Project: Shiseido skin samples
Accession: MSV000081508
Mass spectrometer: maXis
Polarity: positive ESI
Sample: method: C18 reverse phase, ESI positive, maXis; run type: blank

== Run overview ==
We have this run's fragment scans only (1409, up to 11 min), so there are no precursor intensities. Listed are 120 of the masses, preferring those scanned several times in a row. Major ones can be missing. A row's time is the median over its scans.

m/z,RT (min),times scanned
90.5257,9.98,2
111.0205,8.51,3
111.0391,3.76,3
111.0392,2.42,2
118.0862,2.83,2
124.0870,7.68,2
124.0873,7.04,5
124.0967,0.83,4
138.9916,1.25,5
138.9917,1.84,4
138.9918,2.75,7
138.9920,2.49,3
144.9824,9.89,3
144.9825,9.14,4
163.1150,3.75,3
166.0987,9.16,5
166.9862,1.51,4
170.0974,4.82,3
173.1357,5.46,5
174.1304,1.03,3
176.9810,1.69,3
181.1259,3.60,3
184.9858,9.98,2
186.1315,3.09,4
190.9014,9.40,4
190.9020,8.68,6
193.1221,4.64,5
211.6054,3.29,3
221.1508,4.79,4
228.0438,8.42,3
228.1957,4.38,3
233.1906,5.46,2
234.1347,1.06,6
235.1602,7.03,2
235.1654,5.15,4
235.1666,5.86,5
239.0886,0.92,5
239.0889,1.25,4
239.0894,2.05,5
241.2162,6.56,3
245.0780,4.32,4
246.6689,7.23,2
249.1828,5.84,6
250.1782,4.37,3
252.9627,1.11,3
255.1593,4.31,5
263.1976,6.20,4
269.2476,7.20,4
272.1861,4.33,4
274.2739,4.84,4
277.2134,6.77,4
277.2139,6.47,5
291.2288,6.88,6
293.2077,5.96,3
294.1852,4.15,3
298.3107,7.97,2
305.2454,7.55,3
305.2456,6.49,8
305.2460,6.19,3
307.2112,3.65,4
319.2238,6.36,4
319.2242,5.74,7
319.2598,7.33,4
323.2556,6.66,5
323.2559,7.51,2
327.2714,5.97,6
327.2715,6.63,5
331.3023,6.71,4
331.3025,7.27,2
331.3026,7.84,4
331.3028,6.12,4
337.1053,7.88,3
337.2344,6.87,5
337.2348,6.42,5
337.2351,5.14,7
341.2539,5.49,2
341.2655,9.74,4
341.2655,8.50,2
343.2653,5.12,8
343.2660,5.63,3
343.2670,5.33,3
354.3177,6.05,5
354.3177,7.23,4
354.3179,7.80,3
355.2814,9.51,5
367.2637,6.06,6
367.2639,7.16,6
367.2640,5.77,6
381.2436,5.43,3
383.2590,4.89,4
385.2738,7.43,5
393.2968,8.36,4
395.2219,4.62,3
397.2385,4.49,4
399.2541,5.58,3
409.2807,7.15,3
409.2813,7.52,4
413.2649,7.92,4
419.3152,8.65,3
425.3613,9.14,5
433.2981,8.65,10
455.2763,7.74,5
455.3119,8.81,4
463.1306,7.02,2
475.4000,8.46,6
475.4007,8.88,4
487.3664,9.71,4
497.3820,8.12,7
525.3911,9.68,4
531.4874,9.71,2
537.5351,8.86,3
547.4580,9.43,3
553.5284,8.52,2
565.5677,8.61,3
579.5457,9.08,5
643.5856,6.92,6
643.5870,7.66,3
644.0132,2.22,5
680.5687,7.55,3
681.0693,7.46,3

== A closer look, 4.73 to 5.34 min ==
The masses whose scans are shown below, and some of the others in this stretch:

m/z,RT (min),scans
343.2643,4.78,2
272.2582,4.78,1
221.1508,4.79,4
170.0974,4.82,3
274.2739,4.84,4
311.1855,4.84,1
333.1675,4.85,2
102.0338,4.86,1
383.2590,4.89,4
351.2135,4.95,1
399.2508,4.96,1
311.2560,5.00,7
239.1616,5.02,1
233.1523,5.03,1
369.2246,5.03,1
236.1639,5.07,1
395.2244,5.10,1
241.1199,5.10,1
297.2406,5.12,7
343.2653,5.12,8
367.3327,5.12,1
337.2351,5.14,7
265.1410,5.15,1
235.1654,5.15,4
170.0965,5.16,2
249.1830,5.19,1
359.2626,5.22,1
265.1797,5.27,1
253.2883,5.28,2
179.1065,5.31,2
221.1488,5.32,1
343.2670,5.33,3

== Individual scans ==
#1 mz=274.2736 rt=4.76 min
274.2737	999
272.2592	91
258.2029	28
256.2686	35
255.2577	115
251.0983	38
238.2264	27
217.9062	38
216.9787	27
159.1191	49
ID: Best ion formula, uncertain: C16H36NO2+. A better scan would help confirm this.

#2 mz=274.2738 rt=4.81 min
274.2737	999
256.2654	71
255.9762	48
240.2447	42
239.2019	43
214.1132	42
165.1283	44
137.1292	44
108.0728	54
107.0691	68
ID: Best ion formula, uncertain: C16H36NO2+. A better scan would help confirm this.

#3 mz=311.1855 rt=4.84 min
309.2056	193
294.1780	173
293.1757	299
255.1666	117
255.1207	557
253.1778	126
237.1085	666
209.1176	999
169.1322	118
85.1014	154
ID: Mass differences fit H2O to 293.1757, C4H8 to 255.1207. Low-mass fragments fit 85.1014 C6H13+.

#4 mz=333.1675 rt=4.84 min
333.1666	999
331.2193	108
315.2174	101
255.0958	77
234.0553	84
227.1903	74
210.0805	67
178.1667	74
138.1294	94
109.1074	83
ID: Best ion formula, uncertain: C17H26NaO5+. This ion alone may not settle the call.

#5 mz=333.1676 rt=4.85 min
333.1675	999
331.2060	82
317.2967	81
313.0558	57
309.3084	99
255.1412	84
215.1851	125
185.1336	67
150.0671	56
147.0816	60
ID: Best ion formula, uncertain: C17H26NaO5+. This ion alone may not settle the call.

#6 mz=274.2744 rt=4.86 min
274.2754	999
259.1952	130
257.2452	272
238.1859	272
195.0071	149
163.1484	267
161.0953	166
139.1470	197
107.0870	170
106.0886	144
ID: [M+NH4]+ of C16H32O2; a weak lead is Palmitic acid, CCCCCCCCCCCCCCCC(=O)O or something close to it.

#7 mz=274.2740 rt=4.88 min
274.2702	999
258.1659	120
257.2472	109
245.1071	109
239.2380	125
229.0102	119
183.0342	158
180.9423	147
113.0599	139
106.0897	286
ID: Mass differences fit NH3 to 257.2472, H2O + NH3 to 239.2380.

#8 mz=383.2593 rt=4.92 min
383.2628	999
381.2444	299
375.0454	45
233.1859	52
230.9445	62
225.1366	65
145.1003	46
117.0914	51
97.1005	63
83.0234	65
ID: Low-mass fragments fit 97.1005 C7H13+, 83.0234 C3H3N2O+.

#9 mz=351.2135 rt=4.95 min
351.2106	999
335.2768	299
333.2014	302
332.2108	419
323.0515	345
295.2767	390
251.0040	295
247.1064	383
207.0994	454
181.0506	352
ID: Mass differences fit H2O to 333.2014.

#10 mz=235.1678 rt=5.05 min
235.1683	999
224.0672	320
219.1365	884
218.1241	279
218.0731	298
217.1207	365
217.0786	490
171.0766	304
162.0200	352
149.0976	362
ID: Best ion formula, uncertain: C13H24NaO2+. This ion alone may not settle the call.

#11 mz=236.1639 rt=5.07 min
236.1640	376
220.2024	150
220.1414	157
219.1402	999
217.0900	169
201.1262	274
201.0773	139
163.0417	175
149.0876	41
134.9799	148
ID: Best ion formula, uncertain: C14H22NO2+. Confidence 0.65.
Peak assignments:
m/z 201.1262 C14H17O+ loss of H2O + NH3
m/z 219.1402 C14H19O2+ loss of NH3
m/z 236.1640 precursor
Structure candidates for C14H18O2 [M+NH4]+, most likely first:
Pterosin B, Cc1cc2c(c(C)c1CCO)C(=O)C(C)C2 (16%)
none of these (84%)

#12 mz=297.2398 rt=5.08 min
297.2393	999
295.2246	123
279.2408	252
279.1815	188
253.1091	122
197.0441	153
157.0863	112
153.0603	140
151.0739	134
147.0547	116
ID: Best ion formula, uncertain: C18H33O3+. A better scan would help confirm this.

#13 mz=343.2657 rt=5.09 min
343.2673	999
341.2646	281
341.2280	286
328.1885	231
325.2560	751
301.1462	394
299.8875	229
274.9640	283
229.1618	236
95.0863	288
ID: Mass differences fit H2O to 325.2560. Low-mass fragments fit 95.0863 C7H11+.

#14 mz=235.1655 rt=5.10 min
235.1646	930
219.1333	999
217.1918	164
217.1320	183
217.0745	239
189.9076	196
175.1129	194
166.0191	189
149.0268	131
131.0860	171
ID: Best ion formula, uncertain: C13H24NaO2+. This ion alone may not settle the call.

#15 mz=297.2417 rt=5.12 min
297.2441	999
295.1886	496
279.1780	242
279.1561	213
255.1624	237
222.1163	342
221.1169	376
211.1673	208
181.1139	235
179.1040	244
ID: Best ion formula, uncertain: C18H33O3+. A better scan would help confirm this. Some main peaks are unassigned, so the spectrum may be mixed.

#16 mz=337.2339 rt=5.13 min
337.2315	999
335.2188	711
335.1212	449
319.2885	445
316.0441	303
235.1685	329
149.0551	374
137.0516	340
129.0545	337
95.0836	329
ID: Best ion formula, uncertain: C18H34NaO4+. This ion alone may not settle the call.

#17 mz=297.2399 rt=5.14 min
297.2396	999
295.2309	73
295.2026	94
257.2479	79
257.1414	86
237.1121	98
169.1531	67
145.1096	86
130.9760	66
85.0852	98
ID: Best ion formula, uncertain: C18H33O3+. A better scan would help confirm this.

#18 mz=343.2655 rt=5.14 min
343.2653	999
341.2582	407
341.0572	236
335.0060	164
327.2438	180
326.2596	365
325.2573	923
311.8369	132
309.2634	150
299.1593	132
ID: Mass differences fit H2O to 325.2573.

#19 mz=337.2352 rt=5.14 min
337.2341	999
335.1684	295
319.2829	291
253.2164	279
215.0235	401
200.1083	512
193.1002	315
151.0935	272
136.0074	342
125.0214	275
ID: Best ion formula, uncertain: C18H34NaO4+. This ion alone may not settle the call.

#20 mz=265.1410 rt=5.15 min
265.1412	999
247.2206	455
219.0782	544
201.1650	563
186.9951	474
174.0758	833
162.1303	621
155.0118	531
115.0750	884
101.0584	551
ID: Mass differences fit C3H9NO2 to 174.0758.

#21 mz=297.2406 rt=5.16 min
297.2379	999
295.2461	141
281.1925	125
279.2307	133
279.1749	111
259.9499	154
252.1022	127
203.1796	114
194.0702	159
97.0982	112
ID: Mass differences fit H2O to 279.2307.

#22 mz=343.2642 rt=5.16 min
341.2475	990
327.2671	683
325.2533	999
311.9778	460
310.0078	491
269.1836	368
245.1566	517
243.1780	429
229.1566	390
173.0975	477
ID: Mass differences fit H2O to 325.2533. Formula candidates: C23H35O2+ 0.81. Assuming C23H35O2+: peaks explained: 325.2533 C23H33O+, 245.1566 C16H21O2+, 229.1566 C16H21O+, 173.0975 C12H13O+.

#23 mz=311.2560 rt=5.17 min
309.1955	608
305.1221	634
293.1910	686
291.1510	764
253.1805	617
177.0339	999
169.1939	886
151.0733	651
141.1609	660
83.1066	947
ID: Low-mass fragments fit 169.1939 C12H25+.

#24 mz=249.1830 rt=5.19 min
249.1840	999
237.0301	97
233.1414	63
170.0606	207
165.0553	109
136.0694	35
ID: Best ion formula, uncertain: C14H26NaO2+. This ion alone may not settle the call.

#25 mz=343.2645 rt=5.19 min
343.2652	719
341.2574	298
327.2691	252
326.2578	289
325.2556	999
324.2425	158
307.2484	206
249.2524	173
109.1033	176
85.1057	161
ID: Best ion formula, uncertain: C23H35O2+.

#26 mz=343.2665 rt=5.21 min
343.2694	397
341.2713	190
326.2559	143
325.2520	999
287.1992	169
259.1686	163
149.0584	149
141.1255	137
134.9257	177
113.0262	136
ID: Formula candidates: C23H35O2+ 0.64. Assuming C23H35O2+: fragments: 325.2520 C23H33O+, 287.1992 C19H27O2+, 259.1686 C17H23O2+, 149.0584 C9H9O2+.

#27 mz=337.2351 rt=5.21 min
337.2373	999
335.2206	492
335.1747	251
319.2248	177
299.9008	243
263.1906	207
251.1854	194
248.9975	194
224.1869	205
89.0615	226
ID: Best ion formula, uncertain: C18H34NaO4+. This ion alone may not settle the call.

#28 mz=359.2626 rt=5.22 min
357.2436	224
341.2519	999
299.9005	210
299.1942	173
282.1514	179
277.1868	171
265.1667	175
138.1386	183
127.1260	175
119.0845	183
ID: Best ion formula, uncertain: C23H35O3+. A better scan would help confirm this.

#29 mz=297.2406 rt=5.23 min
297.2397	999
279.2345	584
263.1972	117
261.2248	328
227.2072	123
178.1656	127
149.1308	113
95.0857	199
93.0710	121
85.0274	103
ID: Composition C18H33O3+; not identified further. A better scan would help confirm this.

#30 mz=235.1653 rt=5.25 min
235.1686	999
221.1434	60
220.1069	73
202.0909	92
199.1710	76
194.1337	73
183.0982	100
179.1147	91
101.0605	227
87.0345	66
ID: Best ion formula, uncertain: C13H24NaO2+. This ion alone may not settle the call.

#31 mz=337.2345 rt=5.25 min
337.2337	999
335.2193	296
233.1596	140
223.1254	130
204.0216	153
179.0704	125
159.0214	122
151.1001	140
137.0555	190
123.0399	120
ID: Composition C18H34NaO4+; not identified further. This ion alone may not settle the call.

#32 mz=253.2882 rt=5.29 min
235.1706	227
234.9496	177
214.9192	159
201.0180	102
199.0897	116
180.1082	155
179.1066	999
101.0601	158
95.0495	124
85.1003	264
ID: Low-mass fragments fit 85.1003 C6H13+.

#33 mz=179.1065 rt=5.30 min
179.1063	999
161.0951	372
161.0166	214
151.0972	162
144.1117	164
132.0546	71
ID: Ion C11H15O2+, likely [M+H]+ of C11H14O2; structure open.

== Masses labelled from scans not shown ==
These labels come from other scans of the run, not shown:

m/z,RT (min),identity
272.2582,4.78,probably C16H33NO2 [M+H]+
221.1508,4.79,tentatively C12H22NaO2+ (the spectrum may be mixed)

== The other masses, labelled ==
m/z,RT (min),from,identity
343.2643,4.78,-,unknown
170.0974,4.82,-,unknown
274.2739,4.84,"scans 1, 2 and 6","tentatively Palmitic acid or an isomer, C16H32O2 [M+NH4]+"
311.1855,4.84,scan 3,unknown
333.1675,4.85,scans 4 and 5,tentatively C17H26NaO5+
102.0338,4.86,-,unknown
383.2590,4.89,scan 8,unknown
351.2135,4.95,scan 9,unknown
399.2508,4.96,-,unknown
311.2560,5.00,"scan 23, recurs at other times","unknown (perhaps background, or a peak's tail)"
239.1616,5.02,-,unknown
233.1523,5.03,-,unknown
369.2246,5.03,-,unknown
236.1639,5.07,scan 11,tentatively C14H22NO2+
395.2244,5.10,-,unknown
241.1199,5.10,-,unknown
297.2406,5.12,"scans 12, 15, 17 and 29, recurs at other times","tentatively C18H33O3+ (perhaps background, or a peak's tail)"
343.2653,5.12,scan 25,tentatively C23H35O2+
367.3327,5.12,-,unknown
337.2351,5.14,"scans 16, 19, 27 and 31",tentatively C18H34NaO4+
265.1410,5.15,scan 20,unknown
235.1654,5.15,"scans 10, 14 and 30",tentatively C13H24NaO2+
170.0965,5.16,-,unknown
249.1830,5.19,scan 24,tentatively C14H26NaO2+
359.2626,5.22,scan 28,tentatively C23H35O3+
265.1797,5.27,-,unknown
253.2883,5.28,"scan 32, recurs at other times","unknown (perhaps background, or a peak's tail)"
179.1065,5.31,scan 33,probably C11H14O2 [M+H]+
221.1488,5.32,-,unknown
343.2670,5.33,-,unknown